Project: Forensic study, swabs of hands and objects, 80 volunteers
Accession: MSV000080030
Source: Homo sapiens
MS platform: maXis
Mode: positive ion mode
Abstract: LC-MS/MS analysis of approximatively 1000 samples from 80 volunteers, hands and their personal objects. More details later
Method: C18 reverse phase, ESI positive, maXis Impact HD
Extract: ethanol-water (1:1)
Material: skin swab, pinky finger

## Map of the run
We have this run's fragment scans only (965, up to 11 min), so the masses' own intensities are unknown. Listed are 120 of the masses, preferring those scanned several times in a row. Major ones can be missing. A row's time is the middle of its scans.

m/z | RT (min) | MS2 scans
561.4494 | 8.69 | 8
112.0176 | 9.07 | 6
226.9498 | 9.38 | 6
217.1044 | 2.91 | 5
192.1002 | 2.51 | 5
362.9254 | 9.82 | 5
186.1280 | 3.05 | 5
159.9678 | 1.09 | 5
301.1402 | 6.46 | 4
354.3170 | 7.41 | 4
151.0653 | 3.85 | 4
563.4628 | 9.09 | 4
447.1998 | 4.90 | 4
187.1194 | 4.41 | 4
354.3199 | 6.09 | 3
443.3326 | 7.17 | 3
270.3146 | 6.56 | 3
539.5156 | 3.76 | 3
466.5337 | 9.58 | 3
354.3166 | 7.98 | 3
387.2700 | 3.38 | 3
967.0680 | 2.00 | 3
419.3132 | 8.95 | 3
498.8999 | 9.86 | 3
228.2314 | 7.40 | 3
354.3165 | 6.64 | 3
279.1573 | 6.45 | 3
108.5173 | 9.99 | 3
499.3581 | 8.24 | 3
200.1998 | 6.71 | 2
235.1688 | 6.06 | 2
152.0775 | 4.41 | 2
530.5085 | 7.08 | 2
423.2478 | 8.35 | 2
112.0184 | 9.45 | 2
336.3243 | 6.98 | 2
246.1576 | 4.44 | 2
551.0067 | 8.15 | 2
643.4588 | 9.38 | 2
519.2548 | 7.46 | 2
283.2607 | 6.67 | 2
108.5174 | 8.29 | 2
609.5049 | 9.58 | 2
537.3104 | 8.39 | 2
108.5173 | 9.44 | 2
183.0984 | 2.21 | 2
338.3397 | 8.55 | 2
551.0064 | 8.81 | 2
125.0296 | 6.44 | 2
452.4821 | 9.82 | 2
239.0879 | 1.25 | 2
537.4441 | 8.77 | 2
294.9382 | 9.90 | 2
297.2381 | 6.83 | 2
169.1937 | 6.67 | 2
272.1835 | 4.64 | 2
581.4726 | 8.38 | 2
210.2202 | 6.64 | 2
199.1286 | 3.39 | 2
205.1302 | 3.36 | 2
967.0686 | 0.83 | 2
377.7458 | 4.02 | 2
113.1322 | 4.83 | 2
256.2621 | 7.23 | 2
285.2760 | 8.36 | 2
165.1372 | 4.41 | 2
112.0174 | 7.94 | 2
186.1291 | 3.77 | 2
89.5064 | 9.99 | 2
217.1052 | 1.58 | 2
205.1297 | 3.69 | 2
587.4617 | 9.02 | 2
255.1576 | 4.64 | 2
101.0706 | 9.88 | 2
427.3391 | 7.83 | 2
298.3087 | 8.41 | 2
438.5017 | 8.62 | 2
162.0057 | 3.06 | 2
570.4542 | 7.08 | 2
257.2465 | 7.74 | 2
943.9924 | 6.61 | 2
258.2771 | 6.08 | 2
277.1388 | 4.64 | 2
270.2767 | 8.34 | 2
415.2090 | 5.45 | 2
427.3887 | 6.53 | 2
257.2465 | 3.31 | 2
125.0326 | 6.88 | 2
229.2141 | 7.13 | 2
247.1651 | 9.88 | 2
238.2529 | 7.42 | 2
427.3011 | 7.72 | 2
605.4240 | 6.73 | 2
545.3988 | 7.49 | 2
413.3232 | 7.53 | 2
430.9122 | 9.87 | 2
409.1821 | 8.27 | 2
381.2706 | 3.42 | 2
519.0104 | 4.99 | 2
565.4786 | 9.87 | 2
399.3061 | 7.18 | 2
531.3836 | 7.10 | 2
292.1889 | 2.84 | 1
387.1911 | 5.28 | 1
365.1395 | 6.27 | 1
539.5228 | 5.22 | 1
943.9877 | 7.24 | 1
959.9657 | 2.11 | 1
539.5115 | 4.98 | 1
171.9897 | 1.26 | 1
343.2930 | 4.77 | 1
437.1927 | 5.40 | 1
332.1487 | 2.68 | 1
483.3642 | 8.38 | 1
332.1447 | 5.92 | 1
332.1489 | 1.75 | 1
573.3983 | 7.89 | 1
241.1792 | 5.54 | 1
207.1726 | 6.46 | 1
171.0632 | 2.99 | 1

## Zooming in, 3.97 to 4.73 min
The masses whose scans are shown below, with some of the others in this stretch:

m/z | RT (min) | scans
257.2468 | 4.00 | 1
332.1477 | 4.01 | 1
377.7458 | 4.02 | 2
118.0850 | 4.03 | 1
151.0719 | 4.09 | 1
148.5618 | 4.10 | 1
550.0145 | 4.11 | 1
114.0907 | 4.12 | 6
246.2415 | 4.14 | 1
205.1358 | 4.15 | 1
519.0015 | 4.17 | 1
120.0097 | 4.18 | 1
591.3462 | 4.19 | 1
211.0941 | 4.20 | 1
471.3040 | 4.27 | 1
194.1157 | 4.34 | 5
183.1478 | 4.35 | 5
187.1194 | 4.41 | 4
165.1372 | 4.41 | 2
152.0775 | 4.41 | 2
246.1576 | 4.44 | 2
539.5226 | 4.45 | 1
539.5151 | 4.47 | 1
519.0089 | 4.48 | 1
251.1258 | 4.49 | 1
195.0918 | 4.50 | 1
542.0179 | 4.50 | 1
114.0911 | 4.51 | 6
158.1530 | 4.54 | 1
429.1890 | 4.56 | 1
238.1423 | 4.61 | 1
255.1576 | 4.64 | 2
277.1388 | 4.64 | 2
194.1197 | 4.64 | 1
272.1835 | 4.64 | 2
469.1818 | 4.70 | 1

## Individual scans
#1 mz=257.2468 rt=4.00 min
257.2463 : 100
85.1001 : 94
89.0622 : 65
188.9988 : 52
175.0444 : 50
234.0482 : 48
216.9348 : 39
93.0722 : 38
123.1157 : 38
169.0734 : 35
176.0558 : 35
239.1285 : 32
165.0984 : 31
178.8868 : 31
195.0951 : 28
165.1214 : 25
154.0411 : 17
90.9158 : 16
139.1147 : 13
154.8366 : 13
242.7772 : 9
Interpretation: Likely formula C16H32O2 ([M+H]+, ion C16H33O2+). Some main peaks are unassigned, so the spectrum may be mixed.

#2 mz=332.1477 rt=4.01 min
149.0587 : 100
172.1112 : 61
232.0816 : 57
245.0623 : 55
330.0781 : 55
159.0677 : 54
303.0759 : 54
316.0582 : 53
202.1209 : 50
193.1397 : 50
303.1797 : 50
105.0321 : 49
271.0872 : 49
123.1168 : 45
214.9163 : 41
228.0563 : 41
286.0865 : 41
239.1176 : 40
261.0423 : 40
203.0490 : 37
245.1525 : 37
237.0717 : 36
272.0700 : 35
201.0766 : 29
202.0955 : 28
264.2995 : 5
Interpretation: Best ion formula, uncertain: C18H22NO5+. Some main peaks are unassigned, so the spectrum may be mixed.

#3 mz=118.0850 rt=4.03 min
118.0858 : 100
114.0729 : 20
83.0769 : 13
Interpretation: Best ion formula, uncertain: C5H12NO2+. This scan alone may not settle the call.

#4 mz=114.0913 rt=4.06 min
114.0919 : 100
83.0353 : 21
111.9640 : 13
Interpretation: The ion is C6H12NO+. This scan alone may not settle the call.

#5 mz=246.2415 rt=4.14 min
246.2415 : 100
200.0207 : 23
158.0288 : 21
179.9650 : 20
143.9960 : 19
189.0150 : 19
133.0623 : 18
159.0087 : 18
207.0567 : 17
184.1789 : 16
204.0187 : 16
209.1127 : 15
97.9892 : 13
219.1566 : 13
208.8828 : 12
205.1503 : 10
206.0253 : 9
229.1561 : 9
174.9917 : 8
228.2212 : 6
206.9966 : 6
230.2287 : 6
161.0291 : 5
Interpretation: Best ion formula, uncertain: C14H32NO2+. Some main peaks are unassigned, so the spectrum may be mixed.

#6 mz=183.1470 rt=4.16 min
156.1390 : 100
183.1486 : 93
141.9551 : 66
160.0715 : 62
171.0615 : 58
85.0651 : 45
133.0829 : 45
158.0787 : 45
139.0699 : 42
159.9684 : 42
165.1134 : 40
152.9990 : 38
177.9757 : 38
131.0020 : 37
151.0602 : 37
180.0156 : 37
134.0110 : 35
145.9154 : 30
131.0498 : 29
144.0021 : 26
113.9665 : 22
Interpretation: Unassigned.

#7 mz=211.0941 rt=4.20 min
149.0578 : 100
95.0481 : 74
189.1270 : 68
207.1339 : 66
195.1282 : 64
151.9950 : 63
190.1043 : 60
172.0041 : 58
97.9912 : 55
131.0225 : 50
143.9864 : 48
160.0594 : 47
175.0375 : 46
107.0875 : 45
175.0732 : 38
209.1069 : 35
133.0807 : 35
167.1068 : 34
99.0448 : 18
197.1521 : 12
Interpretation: Losses from the precursor: 2 H2O to 175.0732. Low-mass fragments fit 99.0448 C5H7O2+.

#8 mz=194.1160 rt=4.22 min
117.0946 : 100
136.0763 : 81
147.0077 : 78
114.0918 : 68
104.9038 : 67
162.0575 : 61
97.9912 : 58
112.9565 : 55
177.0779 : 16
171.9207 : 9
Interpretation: Low-mass fragments fit 136.0763 C8H10NO+, 114.0918 C6H12NO+.

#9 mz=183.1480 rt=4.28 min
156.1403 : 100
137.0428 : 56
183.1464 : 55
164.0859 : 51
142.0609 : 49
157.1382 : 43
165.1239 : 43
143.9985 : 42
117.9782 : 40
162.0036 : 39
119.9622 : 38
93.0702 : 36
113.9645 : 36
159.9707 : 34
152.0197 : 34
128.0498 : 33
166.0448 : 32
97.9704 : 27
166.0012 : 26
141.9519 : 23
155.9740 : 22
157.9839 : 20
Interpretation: Low-mass fragments fit 93.0702 C7H9+.

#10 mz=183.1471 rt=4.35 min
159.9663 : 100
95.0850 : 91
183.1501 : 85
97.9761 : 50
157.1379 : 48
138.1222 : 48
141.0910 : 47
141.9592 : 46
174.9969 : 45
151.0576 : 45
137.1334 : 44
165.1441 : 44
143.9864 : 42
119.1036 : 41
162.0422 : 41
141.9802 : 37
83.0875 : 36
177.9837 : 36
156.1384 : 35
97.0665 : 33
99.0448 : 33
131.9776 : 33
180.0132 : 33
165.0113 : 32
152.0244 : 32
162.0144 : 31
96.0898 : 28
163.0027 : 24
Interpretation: Best ion formula, uncertain: C10H19N2O+. This scan alone may not settle the call. Some main peaks are unassigned, so the spectrum may be mixed.

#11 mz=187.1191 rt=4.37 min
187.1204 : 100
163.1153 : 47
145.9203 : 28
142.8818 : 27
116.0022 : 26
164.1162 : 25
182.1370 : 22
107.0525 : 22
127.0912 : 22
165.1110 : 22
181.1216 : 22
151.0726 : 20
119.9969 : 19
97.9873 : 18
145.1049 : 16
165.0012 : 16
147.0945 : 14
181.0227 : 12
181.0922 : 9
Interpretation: Best ion formula, uncertain: C10H16N2Na+. This ion alone may not settle the call. Some main peaks are unassigned, so the spectrum may be mixed.

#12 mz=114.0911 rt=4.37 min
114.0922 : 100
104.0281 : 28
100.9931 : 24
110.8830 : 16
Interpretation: Best ion formula, uncertain: C6H12NO+.

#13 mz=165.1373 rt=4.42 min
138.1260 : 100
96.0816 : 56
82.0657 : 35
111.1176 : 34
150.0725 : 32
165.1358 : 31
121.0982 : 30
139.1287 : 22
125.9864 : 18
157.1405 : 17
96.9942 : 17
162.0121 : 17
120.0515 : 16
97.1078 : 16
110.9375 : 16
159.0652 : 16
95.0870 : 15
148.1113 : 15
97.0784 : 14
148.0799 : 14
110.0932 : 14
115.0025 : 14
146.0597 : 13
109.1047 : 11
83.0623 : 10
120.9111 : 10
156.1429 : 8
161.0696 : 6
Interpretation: Best ion formula, uncertain: C10H17N2+. This scan alone may not settle the call. Some main peaks are unassigned, so the spectrum may be mixed.

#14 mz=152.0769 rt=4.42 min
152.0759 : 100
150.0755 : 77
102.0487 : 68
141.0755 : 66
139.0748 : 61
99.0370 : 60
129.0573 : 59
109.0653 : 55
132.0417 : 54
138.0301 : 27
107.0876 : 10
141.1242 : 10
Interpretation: Unknown.

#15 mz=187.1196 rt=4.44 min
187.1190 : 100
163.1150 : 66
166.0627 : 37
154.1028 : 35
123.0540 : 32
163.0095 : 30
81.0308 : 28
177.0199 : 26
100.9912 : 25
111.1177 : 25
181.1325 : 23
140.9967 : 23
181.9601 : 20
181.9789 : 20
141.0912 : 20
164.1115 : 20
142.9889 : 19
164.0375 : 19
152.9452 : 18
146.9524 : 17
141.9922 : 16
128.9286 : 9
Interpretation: The ion is C10H16N2Na+. This ion alone may not settle the call. Some main peaks are unassigned, so the spectrum may be mixed.

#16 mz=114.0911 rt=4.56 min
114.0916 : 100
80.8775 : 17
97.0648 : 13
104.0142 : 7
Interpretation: The ion is C6H12NO+.

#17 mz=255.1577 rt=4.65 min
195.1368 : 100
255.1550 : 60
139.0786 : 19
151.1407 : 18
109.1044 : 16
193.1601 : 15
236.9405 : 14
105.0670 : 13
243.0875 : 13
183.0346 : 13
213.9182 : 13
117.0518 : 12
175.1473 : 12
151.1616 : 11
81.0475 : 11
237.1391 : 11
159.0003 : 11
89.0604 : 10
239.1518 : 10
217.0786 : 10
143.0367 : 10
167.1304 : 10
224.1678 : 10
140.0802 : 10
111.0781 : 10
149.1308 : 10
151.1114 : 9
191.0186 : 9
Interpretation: Losses from the precursor: C2H4O2 to 195.1368. Low-mass fragments fit 89.0604 C4H9O2+.

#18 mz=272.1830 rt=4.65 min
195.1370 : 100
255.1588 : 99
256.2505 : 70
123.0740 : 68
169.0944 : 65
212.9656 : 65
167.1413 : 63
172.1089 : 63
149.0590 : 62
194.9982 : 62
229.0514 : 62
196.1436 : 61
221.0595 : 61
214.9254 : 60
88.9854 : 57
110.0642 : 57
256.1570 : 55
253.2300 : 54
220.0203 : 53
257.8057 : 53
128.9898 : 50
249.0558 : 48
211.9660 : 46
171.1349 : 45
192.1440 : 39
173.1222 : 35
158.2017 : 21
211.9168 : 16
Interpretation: Best ion formula, uncertain: C14H26NO4+. This scan alone may not settle the call. Some main peaks are unassigned, so the spectrum may be mixed.

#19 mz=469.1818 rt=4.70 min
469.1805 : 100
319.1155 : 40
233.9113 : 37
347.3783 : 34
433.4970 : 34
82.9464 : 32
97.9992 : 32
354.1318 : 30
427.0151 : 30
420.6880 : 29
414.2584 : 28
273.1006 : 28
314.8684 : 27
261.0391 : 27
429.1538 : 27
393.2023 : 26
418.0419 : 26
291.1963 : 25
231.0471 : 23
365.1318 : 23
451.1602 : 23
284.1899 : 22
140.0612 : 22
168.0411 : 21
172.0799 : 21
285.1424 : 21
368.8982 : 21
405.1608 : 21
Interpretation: Best ion formula, uncertain: C24H30NaO8+. Some main peaks are unassigned, so the spectrum may be mixed.

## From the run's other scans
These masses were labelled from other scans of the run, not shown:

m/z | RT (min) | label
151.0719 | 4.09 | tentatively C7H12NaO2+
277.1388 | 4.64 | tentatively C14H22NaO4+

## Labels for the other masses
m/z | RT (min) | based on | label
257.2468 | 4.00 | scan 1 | probably C16H32O2 [M+H]+ (the spectrum may be mixed)
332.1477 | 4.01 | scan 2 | tentatively C18H22NO5+ (the spectrum may be mixed)
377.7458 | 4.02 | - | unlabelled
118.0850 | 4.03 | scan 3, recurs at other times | tentatively C5H12NO2+ (perhaps background, or a peak's tail)
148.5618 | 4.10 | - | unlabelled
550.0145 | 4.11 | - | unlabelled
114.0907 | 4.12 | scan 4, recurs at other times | probably C6H12NO+ (perhaps background, or a peak's tail)
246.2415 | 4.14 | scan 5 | tentatively C14H32NO2+ (the spectrum may be mixed)
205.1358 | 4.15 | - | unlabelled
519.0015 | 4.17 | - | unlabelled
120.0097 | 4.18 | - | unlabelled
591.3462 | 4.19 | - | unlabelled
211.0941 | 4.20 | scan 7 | unlabelled
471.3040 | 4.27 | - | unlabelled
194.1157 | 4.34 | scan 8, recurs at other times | unlabelled (perhaps background, or a peak's tail)
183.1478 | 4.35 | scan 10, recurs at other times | tentatively C10H19N2O+ (the spectrum may be mixed) (perhaps background, or a peak's tail)
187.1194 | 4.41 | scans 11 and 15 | tentatively C10H16N2Na+ (the spectrum may be mixed)
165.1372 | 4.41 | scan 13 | tentatively C10H17N2+ (the spectrum may be mixed)
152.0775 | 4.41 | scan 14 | unlabelled
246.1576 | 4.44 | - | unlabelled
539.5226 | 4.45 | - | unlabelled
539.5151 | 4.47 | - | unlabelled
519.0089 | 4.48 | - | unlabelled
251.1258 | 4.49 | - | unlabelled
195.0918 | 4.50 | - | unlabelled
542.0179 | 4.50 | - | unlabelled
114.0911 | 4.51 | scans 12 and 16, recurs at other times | tentatively C6H12NO+ (perhaps background, or a peak's tail)
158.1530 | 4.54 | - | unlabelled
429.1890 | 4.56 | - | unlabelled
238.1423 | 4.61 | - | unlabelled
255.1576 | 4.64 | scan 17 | unlabelled
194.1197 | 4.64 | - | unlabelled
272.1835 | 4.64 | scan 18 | tentatively C14H26NO4+ (the spectrum may be mixed)
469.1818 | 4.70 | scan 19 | tentatively C24H30NaO8+ (the spectrum may be mixed)